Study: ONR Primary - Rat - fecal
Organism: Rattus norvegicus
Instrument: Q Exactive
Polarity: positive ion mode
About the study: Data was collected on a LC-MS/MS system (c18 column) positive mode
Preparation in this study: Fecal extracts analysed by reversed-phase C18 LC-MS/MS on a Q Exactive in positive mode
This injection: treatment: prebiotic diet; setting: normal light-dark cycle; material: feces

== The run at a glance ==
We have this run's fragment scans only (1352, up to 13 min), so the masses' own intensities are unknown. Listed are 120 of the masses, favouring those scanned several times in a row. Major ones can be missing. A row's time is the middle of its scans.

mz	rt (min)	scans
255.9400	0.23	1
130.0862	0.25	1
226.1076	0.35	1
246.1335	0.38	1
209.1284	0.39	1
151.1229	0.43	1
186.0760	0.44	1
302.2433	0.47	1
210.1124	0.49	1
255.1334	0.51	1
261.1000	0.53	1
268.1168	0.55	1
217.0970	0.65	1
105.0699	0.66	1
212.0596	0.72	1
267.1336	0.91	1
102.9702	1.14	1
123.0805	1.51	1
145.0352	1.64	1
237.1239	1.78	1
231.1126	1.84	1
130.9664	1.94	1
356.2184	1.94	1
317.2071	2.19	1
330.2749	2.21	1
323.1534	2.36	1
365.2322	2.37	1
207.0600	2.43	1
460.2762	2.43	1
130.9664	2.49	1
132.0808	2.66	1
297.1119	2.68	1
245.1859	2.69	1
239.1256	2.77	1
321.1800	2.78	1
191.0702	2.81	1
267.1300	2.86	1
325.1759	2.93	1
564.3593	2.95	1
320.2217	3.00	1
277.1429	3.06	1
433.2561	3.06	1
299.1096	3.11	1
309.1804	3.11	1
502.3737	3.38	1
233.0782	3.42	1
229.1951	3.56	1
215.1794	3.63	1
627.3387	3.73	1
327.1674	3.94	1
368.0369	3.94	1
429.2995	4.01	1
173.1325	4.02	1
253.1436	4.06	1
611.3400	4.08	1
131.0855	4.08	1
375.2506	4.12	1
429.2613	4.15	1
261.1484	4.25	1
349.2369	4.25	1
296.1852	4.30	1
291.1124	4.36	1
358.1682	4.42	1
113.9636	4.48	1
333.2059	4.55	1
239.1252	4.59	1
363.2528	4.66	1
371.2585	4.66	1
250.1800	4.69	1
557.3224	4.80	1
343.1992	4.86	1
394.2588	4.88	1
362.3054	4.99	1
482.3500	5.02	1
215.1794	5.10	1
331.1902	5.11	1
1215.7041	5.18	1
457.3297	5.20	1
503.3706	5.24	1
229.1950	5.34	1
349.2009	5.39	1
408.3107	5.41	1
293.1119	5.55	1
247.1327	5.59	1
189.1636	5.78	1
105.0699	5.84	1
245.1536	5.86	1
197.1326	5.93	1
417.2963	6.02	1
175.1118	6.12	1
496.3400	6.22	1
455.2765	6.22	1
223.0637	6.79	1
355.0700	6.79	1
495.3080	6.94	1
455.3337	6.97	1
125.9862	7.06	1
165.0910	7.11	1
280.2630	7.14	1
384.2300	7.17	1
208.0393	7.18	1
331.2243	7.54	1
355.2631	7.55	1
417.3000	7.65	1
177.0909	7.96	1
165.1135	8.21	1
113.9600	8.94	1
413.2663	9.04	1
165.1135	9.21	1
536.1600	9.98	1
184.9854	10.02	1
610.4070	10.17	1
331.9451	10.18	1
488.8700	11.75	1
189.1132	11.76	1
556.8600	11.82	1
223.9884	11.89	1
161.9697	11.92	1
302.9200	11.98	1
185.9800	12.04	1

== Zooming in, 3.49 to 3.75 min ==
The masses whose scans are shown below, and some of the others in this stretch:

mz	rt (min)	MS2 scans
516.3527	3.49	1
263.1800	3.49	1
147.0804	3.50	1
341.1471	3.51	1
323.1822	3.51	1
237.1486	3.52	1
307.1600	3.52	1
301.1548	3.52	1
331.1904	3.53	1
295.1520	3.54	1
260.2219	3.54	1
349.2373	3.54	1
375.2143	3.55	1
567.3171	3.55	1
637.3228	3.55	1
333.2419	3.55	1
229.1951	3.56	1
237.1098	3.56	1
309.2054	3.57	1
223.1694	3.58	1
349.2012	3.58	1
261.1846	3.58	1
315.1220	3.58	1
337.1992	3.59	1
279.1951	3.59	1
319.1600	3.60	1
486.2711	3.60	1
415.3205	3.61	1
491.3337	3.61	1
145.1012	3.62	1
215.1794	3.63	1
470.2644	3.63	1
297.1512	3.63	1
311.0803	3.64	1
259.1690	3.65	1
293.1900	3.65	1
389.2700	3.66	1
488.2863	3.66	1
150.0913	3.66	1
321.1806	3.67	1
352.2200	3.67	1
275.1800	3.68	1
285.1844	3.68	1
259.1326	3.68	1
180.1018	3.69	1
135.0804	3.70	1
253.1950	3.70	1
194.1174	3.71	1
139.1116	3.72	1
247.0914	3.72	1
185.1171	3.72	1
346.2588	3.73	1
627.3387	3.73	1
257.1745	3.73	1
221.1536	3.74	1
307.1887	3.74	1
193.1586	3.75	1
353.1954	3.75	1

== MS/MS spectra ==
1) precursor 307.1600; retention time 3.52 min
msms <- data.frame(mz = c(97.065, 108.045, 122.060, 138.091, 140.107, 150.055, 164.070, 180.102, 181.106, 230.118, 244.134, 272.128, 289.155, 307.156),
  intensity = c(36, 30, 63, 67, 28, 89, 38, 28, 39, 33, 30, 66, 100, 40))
Low-mass fragments fit 140.107 C8H14NO+, 138.091 C8H12NO+, 122.060 C7H8NO+, 108.045 C6H6NO+, 97.065 C6H9O+.

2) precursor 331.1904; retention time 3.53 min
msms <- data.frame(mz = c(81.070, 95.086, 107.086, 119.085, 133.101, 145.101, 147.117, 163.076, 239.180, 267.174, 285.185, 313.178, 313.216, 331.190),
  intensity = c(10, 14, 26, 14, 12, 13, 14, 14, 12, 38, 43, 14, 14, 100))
The ion is C20H27O4+. Estimated probability 1.00.
Peaks:
- 81.070 C6H9+
- 95.086 C7H11+
- 107.086 C8H11+
- 119.085 C9H11+
- 133.101 C10H13+ (C10H14O4 lost)
- 145.101 C11H13+ (C9H14O4 lost)
- 147.117 C11H15+ (C9H12O4 lost)
- 163.076 C10H11O2+ (C10H16O2 lost)
- 239.180 C18H23+ (C2H4O4 lost)
- 267.174 C19H23O+ (CH2O2 + H2O lost)
- 285.185 C19H25O2+ (CH2O2 lost)
- 331.190 C20H27O4+ (precursor)

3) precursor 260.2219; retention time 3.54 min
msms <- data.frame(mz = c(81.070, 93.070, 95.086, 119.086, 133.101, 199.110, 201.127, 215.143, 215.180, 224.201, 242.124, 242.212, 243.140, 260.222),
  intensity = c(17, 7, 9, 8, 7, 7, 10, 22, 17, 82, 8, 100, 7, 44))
C14H30NO3+; most likely C14H29NO3 as [M+H]+. No structure assigned. Estimated probability 0.95. Class: Fatty Acyls.
Peaks:
- 81.070 C6H9+
- 93.070 C7H9+
- 95.086 C7H11+
- 119.086 C9H11+
- 133.101 C10H13+
- 224.201 C14H26NO+ (2 H2O lost)
- 242.212 C14H28NO2+ (H2O lost)
- 260.222 C14H30NO3+ (precursor)

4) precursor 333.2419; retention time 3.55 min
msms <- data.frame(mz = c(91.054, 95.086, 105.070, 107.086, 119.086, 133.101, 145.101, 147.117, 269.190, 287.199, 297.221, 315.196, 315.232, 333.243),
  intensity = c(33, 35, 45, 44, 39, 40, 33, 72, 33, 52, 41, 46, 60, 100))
The ion is C21H33O3+. Estimated probability 1.00. Class: Steroids and steroid derivatives.
Peaks:
- 91.054 C7H7+
- 95.086 C7H11+
- 105.070 C8H9+
- 107.086 C8H11+
- 119.086 C9H11+
- 133.101 C10H13+
- 145.101 C11H13+ (C10H20O3 lost)
- 147.117 C11H15+ (C10H18O3 lost)
- 269.190 C19H25O+
- 297.221 C21H29O+ (2 H2O lost)
- 315.232 C21H31O2+ (H2O lost)
- 333.243 C21H33O3+ (precursor)
Ranked candidates for C21H32O3 [M+H]+:
- Alfaxalone, CC(=O)C1CCC2C3CCC4CC(O)CCC4(C)C3C(=O)CC12C 0.14
- 5beta-dihydrodeoxycorticosterone, CC12CCC(=O)CC1CCC1C2CCC2(C)C(C(=O)CO)CCC12 0.10
- CC(O)C1CCC2C3C(=O)C=C4CC(O)CCC4(C)C3CCC12C 0.07
- oxymetholone, CC12CC(=CO)C(=O)CC1CCC1C2CCC2(C)C1CCC2(C)O 0.05
- something else 0.64

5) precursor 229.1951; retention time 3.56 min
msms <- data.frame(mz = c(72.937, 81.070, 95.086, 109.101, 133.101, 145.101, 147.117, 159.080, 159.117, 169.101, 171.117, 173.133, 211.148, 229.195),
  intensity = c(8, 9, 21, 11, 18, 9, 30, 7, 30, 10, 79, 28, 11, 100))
The ion is C17H25+. Estimated probability 0.97.
Peaks:
- 81.070 C6H9+ (C11H16 lost)
- 95.086 C7H11+ (C10H14 lost)
- 109.101 C8H13+ (C9H12 lost)
- 133.101 C10H13+ (C7H12 lost)
- 145.101 C11H13+ (C6H12 lost)
- 147.117 C11H15+ (C6H10 lost)
- 159.117 C12H15+ (C5H10 lost)
- 171.117 C13H15+ (C4H10 lost)
- 173.133 C13H17+ (C4H8 lost)
- 229.195 C17H25+ (precursor)

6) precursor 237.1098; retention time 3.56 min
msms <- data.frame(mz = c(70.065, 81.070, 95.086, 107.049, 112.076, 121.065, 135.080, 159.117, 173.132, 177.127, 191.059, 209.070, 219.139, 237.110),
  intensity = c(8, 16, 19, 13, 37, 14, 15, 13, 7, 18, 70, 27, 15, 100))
Low-mass fragments fit 112.076 C6H10NO+, 95.086 C7H11+, 81.070 C6H9+, 70.065 C4H8N+.

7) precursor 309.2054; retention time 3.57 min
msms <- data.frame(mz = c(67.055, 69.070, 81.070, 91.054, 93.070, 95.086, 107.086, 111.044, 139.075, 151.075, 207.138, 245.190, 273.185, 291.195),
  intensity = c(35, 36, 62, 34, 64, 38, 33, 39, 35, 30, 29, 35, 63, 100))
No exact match. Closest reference: FA 18:2;O3 ([M+H-2H2O]+ 293.2111), shifted by +15.9949 (+O). (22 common, 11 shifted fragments) That gives C18H29O4+. The scaffold is a hypothesis.
Peaks:
- 67.055 C5H7+
- 69.070 C5H9+
- 81.070 C6H9+
- 91.054 C7H7+
- 93.070 C7H9+
- 95.086 C7H11+
- 107.086 C8H11+
- 111.044 C6H7O2+ (C12H22O2 lost)
- 139.075 C8H11O2+ (C10H18O2 lost)
- 151.075 C9H11O2+ (C9H18O2 lost)
- 245.190 C17H25O+ (CH2O2 + H2O lost)
- 273.185 C18H25O2+ (2 H2O lost)
- 291.195 C18H27O3+ (H2O lost)

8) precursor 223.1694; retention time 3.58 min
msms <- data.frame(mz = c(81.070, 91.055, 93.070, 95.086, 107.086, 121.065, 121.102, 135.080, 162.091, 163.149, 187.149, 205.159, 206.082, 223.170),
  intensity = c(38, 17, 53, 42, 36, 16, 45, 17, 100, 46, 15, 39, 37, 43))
The ion is C14H23O2+. Estimated probability 1.00.
Peaks:
- 81.070 C6H9+ (C8H14O2 lost)
- 91.055 C7H7+ (C7H16O2 lost)
- 93.070 C7H9+ (C7H14O2 lost)
- 95.086 C7H11+ (C7H12O2 lost)
- 107.086 C8H11+ (C6H12O2 lost)
- 121.065 C8H9O+ (C6H14O lost)
- 121.102 C9H13+ (C5H10O2 lost)
- 135.080 C9H11O+ (C5H12O lost)
- 163.149 C12H19+ (C2H4O2 lost)
- 187.149 C14H19+ (2 H2O lost)
- 205.159 C14H21O+ (H2O lost)
- 223.170 C14H23O2+ (precursor)

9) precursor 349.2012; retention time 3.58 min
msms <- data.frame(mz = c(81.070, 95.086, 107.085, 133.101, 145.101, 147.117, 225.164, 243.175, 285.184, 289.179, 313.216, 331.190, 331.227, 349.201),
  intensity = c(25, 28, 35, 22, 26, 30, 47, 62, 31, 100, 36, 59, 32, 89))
The ion is C20H29O5+. Estimated probability 1.00.
Peaks:
- 81.070 C6H9+
- 95.086 C7H11+
- 107.085 C8H11+
- 133.101 C10H13+
- 145.101 C11H13+
- 147.117 C11H15+
- 225.164 C17H21+ (C3H8O5 lost)
- 243.175 C17H23O+ (C3H6O4 lost)
- 285.184 C19H25O2+ (CH2O2 + H2O lost)
- 289.179 C18H25O3+ (C2H4O2 lost)
- 331.190 C20H27O4+ (H2O lost)
- 349.201 C20H29O5+ (precursor)

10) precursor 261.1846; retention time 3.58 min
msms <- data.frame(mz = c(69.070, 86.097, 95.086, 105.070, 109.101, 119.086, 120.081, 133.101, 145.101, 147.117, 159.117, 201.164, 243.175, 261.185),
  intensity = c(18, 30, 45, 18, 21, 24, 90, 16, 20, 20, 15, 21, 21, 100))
Losses from the precursor: H2O to 243.175, C2H4O2 to 201.164. Low-mass fragments fit 159.117 C12H15+, 147.117 C11H15+, 145.101 C11H13+, 133.101 C10H13+, 119.086 C9H11+, 109.101 C8H13+, 105.070 C8H9+, 95.086 C7H11+, 86.097 C5H12N+, 69.070 C5H9+. Often a marker: 86.097 (leucine or isoleucine immonium); isomers are possible.

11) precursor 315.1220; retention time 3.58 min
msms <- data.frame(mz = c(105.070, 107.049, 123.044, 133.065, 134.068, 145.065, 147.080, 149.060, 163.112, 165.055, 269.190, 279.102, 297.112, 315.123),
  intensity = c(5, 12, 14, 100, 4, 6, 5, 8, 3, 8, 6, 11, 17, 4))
C18H19O5+; most likely C18H18O5 as [M+H]+. No structure assigned. Estimated probability 0.97. Class: Furanoid lignans.
Peaks:
- 105.070 C8H9+
- 107.049 C7H7O+
- 123.044 C7H7O2+ (C11H12O3 lost)
- 133.065 C9H9O+ (C9H10O4 lost)
- 145.065 C10H9O+ (C8H10O4 lost)
- 147.080 C10H11O+ (C8H8O4 lost)
- 149.060 C9H9O2+ (C9H10O3 lost)
- 165.055 C9H9O3+ (C9H10O2 lost)
- 279.102 C18H15O3+ (2 H2O lost)
- 297.112 C18H17O4+ (H2O lost)
- 315.123 C18H19O5+ (precursor)
Ranked candidates for C18H18O5 [M+H]+:
- 5-Hydroxyenterolactone, O=C1OCC(Cc2cccc(O)c2)C1Cc1cc(O)cc(O)c1 0.26
- 4'-Hydroxyenterolactone, O=C1OCC(Cc2ccc(O)c(O)c2)C1Cc1cccc(O)c1 0.10
- 4-Hydroxyenterolactone, O=C1OCC(Cc2cccc(O)c2)C1Cc1ccc(O)c(O)c1 0.08
- 6'-Hydroxyenterolactone, O=C1OCC(Cc2cc(O)ccc2O)C1Cc1cccc(O)c1 0.04
- 6-Hydroxyenterolactone, O=C1OCC(Cc2cccc(O)c2)C1Cc1cc(O)ccc1O 0.04
- something else 0.48

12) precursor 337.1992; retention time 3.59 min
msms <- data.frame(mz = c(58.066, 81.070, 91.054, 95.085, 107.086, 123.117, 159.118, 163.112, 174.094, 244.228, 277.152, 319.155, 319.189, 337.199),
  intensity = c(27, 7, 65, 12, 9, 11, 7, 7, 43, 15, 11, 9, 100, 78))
Losses from the precursor: H2O to 319.189. Low-mass fragments fit 123.117 C9H15+, 107.086 C8H11+, 95.085 C7H11+, 91.054 C7H7+, 81.070 C6H9+, 58.066 C3H8N+. Often a marker: 91.054 (benzyl or tropylium); isomers are possible.

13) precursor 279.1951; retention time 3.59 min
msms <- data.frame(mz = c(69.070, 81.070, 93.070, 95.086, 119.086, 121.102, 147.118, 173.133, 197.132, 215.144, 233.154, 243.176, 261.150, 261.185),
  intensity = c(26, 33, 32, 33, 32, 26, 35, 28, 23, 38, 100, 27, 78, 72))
The ion is C17H27O3+. Estimated probability 0.98.
Peaks:
- 69.070 C5H9+
- 81.070 C6H9+ (C11H18O3 lost)
- 93.070 C7H9+ (C10H18O3 lost)
- 95.086 C7H11+ (C10H16O3 lost)
- 119.086 C9H11+ (C8H16O3 lost)
- 121.102 C9H13+ (C8H14O3 lost)
- 173.133 C13H17+ (C4H10O3 lost)
- 197.132 C15H17+
- 215.144 C15H19O+
- 233.154 C15H21O2+ (C2H6O lost)
- 243.176 C17H23O+ (2 H2O lost)
- 261.185 C17H25O2+ (H2O lost)

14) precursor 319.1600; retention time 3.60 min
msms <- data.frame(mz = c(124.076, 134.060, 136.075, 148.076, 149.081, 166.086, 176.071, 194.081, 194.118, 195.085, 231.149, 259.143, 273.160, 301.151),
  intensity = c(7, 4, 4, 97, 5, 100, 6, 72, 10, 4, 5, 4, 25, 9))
Low-mass fragments fit 124.076 C7H10NO+. Candidate ion formulas, none certain: C12H23N4O6+ 0.35.

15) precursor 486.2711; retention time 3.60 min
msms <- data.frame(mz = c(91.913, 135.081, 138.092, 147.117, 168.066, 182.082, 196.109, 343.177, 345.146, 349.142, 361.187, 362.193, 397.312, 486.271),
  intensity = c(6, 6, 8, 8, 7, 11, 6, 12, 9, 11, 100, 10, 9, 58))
Low-mass fragments fit 168.066 C8H10NO3+, 147.117 C11H15+, 138.092 C8H12NO+.

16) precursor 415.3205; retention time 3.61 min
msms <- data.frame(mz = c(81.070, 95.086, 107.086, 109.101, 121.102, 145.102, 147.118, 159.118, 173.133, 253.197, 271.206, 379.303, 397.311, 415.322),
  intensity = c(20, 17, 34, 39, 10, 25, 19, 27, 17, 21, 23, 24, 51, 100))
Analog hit: 5beta-Bufol | CC(CCCC(C)(O)CO)C1CCC2C3C(O)CC4CC(O)CCC4(C)C3CC(O)C12C | [M+H-2H2O]+ | delta -2.0157 | -H2. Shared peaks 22, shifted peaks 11. That gives C27H43O3+. Treat the relationship as a lead only.
Peaks:
- 95.086 C7H11+
- 107.086 C8H11+
- 109.101 C8H13+
- 121.102 C9H13+
- 145.102 C11H13+
- 147.118 C11H15+
- 159.118 C12H15+
- 173.133 C13H17+
- 271.206 C19H27O+ (C8H16O2 lost)
- 397.311 C27H41O2+ (H2O lost)
- 415.322 C27H43O3+ (precursor)

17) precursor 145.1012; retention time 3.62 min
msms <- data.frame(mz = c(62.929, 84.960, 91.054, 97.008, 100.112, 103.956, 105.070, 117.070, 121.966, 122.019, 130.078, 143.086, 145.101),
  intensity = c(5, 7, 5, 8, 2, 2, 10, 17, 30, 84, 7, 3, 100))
The ion is C11H13+. A better scan would help confirm this.

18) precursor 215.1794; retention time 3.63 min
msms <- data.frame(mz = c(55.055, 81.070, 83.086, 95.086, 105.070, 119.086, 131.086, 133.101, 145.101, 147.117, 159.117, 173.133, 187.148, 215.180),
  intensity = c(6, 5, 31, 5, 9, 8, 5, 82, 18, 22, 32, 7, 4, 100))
The ion is C16H23+. Estimated probability 1.00.
Peaks:
- 55.055 C4H7+ (C12H16 lost)
- 81.070 C6H9+ (C10H14 lost)
- 83.086 C6H11+ (C10H12 lost)
- 95.086 C7H11+ (C9H12 lost)
- 105.070 C8H9+ (C8H14 lost)
- 119.086 C9H11+ (C7H12 lost)
- 131.086 C10H11+ (C6H12 lost)
- 133.101 C10H13+ (C6H10 lost)
- 145.101 C11H13+ (C5H10 lost)
- 147.117 C11H15+ (C5H8 lost)
- 159.117 C12H15+ (C4H8 lost)
- 173.133 C13H17+ (C3H6 lost)
- 187.148 C14H19+ (C2H4 lost)
- 215.180 C16H23+ (precursor)

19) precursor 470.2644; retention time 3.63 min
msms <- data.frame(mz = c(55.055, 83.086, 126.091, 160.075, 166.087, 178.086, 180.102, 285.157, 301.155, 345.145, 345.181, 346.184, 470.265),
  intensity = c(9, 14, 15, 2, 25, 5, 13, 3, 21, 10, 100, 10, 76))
Best ion formula, uncertain: C26H36N3O5+. Possibly formed in the source. Estimated probability 0.86.
Peaks:
- 55.055 C4H7+
- 83.086 C6H11+
- 126.091 C7H12NO+
- 166.087 C9H12NO2+
- 178.086 C10H12NO2+
- 180.102 C10H14NO2+
- 301.155 C17H21N2O3+ (C9H15NO2 lost)
- 345.145 C18H21N2O5+ (C8H15N lost)
- 345.181 C19H25N2O4+ (C7H11NO lost)
- 470.265 C26H36N3O5+ (precursor)

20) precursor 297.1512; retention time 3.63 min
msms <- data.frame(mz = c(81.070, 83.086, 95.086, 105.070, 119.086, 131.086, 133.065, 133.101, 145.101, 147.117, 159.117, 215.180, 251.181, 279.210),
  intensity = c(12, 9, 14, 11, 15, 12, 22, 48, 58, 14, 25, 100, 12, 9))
Candidate ion formulas, none certain: C16H25O3S+ 0.60. Under C16H25O3S+: assigned ions: 215.180 C16H23+, 159.117 C12H15+, 147.117 C11H15+, 145.101 C11H13+, 133.101 C10H13+, 133.065 C9H9O+, 131.086 C10H11+, 119.086 C9H11+, 105.070 C8H9+, 95.086 C7H11+, 83.086 C6H11+, 81.070 C6H9+.

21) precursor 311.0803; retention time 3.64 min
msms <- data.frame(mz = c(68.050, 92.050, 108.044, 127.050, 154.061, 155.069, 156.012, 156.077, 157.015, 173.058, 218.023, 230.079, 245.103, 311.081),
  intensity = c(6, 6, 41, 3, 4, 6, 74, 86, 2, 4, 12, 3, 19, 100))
Level 2: Sulfadimethoxine | C12H14N4O4S | [M+H]+ | c1(S(=O)(=O)Nc2cc(OC)nc(OC)n2)ccc(N)cc1 Could also be Sulfadoxine (COc1ncnc(NS(=O)(=O)c2ccc(N)cc2)c1OC). (Benzenoids / Benzene and substituted derivatives).
Peaks:
- 92.050 C6H6N+
- 108.044 C6H6NO+
- 127.050 C5H7N2O2+ (C7H8N2O2S lost)
- 154.061 C6H8N3O2+ (C6H7NO2S lost)
- 156.012 C6H6NO2S+ (C6H9N3O2 lost)
- 156.077 C6H10N3O2+ (C6H5NO2S lost)
- 218.023 C6H8N3O4S+ (C6H7N lost)
- 245.103 C12H13N4O2+ (H2O2S lost)
- 311.081 C12H15N4O4S+ (precursor)

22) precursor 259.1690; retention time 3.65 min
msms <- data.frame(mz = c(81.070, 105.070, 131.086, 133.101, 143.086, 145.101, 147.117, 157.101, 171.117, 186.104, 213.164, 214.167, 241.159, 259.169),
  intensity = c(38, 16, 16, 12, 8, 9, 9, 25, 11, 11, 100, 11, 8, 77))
C17H23O2+; most likely C17H22O2 as [M+H]+. No structure assigned. Estimated probability 0.73.
Peaks:
- 81.070 C6H9+ (C11H14O2 lost)
- 105.070 C8H9+ (C9H14O2 lost)
- 131.086 C10H11+ (C7H12O2 lost)
- 133.101 C10H13+ (C7H10O2 lost)
- 143.086 C11H11+ (C6H12O2 lost)
- 145.101 C11H13+ (C6H10O2 lost)
- 147.117 C11H15+ (C6H8O2 lost)
- 157.101 C12H13+ (C5H10O2 lost)
- 171.117 C13H15+ (C4H8O2 lost)
- 186.104 C13H14O+•
- 213.164 C16H21+ (CH2O2 lost)
- 241.159 C17H21O+ (H2O lost)
- 259.169 C17H23O2+ (precursor)
Ranked candidates for C17H22O2 [M+H]+:
- C=C1CCC2C(OC(=O)C23CC3C)C2C(=C)CCC12 0.13
- C=C1CCC2C(=CCC)C(=O)OC2C2C(=C)CCC12 0.04
- something else 0.83

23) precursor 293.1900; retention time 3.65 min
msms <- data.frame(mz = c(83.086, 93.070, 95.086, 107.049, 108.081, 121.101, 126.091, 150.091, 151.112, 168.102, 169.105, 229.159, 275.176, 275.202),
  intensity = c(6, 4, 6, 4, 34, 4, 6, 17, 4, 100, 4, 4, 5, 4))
Low-mass fragments fit 95.086 C7H11+, 83.086 C6H11+.

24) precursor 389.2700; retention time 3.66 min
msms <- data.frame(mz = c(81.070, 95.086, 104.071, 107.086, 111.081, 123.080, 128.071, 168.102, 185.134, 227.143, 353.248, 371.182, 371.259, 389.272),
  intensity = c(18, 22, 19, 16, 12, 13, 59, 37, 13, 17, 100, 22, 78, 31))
The ion is C24H37O4+. Estimated probability 0.95. Class: Steroids and steroid derivatives. A better scan would help confirm this.
Peaks:
- 81.070 C6H9+
- 95.086 C7H11+
- 107.086 C8H11+
- 111.081 C7H11O+
- 123.080 C8H11O+
- 227.143 C16H19O+ (C8H18O3 lost)
- 353.248 C24H33O2+ (2 H2O lost)
- 371.259 C24H35O3+ (H2O lost)
- 389.272 C24H37O4+ (precursor)

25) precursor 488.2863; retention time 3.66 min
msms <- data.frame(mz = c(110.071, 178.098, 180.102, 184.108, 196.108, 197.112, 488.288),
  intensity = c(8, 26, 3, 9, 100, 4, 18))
Low-mass fragments fit 110.071 C5H8N3+. Candidate ion formulas, none certain: C25H38N5O5+ 0.23.

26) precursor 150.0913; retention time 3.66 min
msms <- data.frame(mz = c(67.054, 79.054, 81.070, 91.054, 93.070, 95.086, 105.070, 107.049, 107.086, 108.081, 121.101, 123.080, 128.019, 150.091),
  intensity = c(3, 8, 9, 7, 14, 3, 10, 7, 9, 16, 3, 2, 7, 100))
The ion is C9H12NO+. Estimated probability 1.00.
Peaks:
- 67.054 C5H7+ (C4H5NO lost)
- 79.054 C6H7+ (C3H5NO lost)
- 81.070 C6H9+ (C3H3NO lost)
- 91.054 C7H7+ (C2H5NO lost)
- 93.070 C7H9+ (C2H3NO lost)
- 95.086 C7H11+ (C2HNO lost)
- 105.070 C8H9+ (CH3NO lost)
- 107.049 C7H7O+ (C2H5N lost)
- 107.086 C8H11+ (HNCO lost)
- 108.081 C7H10N+ (C2H2O lost)
- 123.080 C8H11O+ (HCN lost)
- 150.091 C9H12NO+ (precursor)

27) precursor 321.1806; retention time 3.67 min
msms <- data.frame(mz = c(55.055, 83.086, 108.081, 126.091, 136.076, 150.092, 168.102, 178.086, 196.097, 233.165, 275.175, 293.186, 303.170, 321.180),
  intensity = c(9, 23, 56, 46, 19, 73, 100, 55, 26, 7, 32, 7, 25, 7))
C17H25N2O4+; most likely C17H24N2O4 as [M+H]+. No structure assigned. Estimated probability 0.92.
Peaks:
- 55.055 C4H7+
- 83.086 C6H11+
- 108.081 C7H10N+
- 126.091 C7H12NO+ (C10H13NO3 lost)
- 136.076 C8H10NO+ (C9H15NO3 lost)
- 150.092 C9H12NO+ (C8H13NO3 lost)
- 168.102 C9H14NO2+ (C8H11NO2 lost)
- 178.086 C10H12NO2+ (C7H13NO2 lost)
- 196.097 C10H14NO3+ (C7H11NO lost)
- 233.165 C14H21N2O+ (C3H4O3 lost)
- 275.175 C16H23N2O2+ (CH2O2 lost)
- 293.186 C16H25N2O3+ (CO lost)
- 303.170 C17H23N2O3+ (H2O lost)
- 321.180 C17H25N2O4+ (precursor)

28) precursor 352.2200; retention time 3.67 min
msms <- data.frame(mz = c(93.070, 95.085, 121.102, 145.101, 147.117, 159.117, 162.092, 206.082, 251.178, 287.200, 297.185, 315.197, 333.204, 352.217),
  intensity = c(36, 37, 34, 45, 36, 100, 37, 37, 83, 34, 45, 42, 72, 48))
Best ion formula, uncertain: C20H31O5+. What was isolated is the M+1 isotope of that ion. Estimated probability 0.65.

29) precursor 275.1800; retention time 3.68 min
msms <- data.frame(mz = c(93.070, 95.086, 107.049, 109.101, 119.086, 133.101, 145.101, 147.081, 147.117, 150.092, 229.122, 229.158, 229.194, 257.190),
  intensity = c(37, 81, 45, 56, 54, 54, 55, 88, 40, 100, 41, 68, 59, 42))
Low-mass fragments fit 145.101 C11H13+, 119.086 C9H11+, 109.101 C8H13+, 95.086 C7H11+, 93.070 C7H9+.

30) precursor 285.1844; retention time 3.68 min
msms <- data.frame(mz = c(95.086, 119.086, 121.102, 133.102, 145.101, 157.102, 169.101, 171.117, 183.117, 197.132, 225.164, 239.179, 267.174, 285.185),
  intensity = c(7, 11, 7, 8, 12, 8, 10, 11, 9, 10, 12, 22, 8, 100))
The ion is C19H25O2+. Estimated probability 1.00.
Peaks:
- 95.086 C7H11+ (C12H14O2 lost)
- 119.086 C9H11+ (C10H14O2 lost)
- 121.102 C9H13+ (C10H12O2 lost)
- 133.102 C10H13+ (C9H12O2 lost)
- 145.101 C11H13+ (C8H12O2 lost)
- 157.102 C12H13+ (C7H12O2 lost)
- 169.101 C13H13+ (C6H12O2 lost)
- 171.117 C13H15+ (C6H10O2 lost)
- 183.117 C14H15+ (C5H10O2 lost)
- 197.132 C15H17+ (C4H8O2 lost)
- 225.164 C17H21+ (C2H4O2 lost)
- 239.179 C18H23+ (CH2O2 lost)
- 267.174 C19H23O+ (H2O lost)
- 285.185 C19H25O2+ (precursor)

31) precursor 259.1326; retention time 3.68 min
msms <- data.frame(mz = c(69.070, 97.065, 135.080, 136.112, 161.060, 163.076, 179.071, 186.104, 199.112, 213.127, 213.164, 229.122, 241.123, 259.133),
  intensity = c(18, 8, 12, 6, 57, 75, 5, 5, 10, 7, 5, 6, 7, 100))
The ion is C16H19O3+. Estimated probability 1.00.
Peaks:
- 69.070 C5H9+ (C11H10O3 lost)
- 97.065 C6H9O+ (C10H10O2 lost)
- 135.080 C9H11O+ (C7H8O2 lost)
- 161.060 C10H9O2+ (C6H10O lost)
- 163.076 C10H11O2+ (C6H8O lost)
- 179.071 C10H11O3+ (C6H8 lost)
- 199.112 C14H15O+ (C2H4O2 lost)
- 213.127 C15H17O+ (CH2O2 lost)
- 229.122 C15H17O2+ (CH2O lost)
- 241.123 C16H17O2+ (H2O lost)
- 259.133 C16H19O3+ (precursor)

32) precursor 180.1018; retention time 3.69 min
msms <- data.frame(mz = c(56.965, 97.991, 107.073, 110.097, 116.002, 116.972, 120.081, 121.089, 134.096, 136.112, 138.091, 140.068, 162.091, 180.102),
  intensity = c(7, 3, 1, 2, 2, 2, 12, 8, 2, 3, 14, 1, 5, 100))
The ion is C10H14NO2+. Estimated probability 0.99.
Peaks:
- 110.097 C7H12N+ (C3H2O2 lost)
- 120.081 C8H10N+ (C2H4O2 lost)
- 121.089 C8H11N+•
- 134.096 C9H12N+ (CH2O2 lost)
- 136.112 C9H14N+ (CO2 lost)
- 138.091 C8H12NO+ (C2H2O lost)
- 162.091 C10H12NO+ (H2O lost)
- 180.102 C10H14NO2+ (precursor)

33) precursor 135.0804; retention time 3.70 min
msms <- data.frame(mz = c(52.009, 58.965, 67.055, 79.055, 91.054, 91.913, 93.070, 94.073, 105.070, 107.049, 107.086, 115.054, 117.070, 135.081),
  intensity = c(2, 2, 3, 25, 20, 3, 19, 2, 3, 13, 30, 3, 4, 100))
The ion is C9H11O+. Estimated probability 1.00.
Peaks:
- 67.055 C5H7+ (C4H4O lost)
- 79.055 C6H7+ (C3H4O lost)
- 91.054 C7H7+ (C2H4O lost)
- 93.070 C7H9+ (C2H2O lost)
- 105.070 C8H9+ (CH2O lost)
- 107.049 C7H7O+ (C2H4 lost)
- 107.086 C8H11+ (CO lost)
- 117.070 C9H9+ (H2O lost)
- 135.081 C9H11O+ (precursor)

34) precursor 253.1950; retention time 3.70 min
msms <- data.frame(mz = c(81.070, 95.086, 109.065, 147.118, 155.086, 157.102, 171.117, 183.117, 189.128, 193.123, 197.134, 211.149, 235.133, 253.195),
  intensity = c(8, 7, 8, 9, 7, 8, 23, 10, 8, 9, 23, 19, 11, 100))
The ion is C19H25+. Estimated probability 0.96.
Peaks:
- 81.070 C6H9+ (C13H16 lost)
- 95.086 C7H11+ (C12H14 lost)
- 147.118 C11H15+ (C8H10 lost)
- 155.086 C12H11+ (C7H14 lost)
- 157.102 C12H13+ (C7H12 lost)
- 171.117 C13H15+ (C6H10 lost)
- 183.117 C14H15+ (C5H10 lost)
- 197.134 C15H17+ (C4H8 lost)
- 211.149 C16H19+ (C3H6 lost)
- 253.195 C19H25+ (precursor)

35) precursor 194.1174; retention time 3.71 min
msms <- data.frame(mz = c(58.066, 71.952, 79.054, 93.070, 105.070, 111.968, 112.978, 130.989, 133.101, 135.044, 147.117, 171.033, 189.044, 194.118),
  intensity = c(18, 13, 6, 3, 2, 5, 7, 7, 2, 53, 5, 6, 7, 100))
C11H16NO2+; most likely C11H16NO2 as [M]+. No structure assigned. Estimated probability 0.78.
Peaks:
- 58.066 C3H8N+ (C8H8O2 lost)
- 79.054 C6H7+ (C5H9NO2 lost)
- 93.070 C7H9+ (C4H7NO2 lost)
- 135.044 C8H7O2+ (C3H9N lost)
- 194.118 C11H16NO2+ (precursor)
Ranked candidates for C11H16NO2 [M]+:
- (4-carboxyphenyl)methyl-trimethylazanium, C[N+](C)(C)Cc1ccc(C(=O)O)cc1 0.48
- (3-carboxyphenyl)methyl-trimethylazanium, C[N+](C)(C)Cc1cccc(C(=O)O)c1 0.03
- something else 0.49

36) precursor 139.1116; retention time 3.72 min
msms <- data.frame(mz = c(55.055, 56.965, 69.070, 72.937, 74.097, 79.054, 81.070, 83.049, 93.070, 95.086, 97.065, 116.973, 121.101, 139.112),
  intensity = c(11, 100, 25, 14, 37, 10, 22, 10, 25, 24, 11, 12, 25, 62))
The ion is C9H15O+.

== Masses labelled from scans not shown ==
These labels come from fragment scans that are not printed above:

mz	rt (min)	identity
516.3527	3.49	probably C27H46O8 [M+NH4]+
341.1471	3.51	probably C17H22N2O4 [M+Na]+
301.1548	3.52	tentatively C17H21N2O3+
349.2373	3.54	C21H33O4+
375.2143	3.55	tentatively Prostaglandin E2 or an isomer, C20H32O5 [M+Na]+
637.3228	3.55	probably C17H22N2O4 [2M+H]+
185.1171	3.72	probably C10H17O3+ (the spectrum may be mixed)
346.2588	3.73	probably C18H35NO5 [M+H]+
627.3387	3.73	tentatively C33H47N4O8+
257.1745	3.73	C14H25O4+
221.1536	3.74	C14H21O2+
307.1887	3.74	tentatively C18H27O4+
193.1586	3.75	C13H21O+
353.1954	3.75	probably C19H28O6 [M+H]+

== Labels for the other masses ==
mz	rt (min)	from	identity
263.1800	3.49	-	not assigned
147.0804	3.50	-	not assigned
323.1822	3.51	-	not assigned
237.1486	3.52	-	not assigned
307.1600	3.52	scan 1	not assigned
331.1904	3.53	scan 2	C20H27O4+
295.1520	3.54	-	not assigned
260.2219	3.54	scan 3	probably C14H29NO3 [M+H]+
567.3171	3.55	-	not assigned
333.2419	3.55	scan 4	C21H33O3+
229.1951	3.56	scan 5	C17H25+
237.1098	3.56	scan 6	not assigned
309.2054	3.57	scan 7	C18H29O4+
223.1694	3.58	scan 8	C14H23O2+
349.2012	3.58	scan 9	C20H29O5+
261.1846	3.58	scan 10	not assigned
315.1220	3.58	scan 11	probably C18H18O5 [M+H]+
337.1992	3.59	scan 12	not assigned
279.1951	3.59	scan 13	C17H27O3+
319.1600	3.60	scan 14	not assigned
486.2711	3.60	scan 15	not assigned
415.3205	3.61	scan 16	C27H43O3+
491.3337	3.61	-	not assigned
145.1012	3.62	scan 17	probably C11H13+
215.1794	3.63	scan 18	C16H23+
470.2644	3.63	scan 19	tentatively C26H36N3O5+
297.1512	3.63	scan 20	not assigned
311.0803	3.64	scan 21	putatively Sulfadimethoxine or an isomer, C12H14N4O4S [M+H]+, often an added standard
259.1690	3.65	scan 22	probably C17H22O2 [M+H]+
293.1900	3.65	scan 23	not assigned
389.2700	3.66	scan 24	probably C24H37O4+
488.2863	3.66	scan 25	not assigned
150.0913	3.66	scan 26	C9H12NO+
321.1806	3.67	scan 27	probably C17H24N2O4 [M+H]+
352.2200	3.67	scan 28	perhaps an isotope peak of C20H31O5+
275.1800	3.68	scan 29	not assigned
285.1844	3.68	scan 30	C19H25O2+
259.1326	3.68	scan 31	C16H19O3+
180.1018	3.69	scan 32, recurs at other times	C10H14NO2+ (perhaps background, or a peak's tail)
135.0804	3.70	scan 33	C9H11O+
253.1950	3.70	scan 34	C19H25+
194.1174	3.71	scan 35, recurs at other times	probably C11H16NO2 [M]+ (perhaps background, or a peak's tail)
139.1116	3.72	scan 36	probably C9H15O+
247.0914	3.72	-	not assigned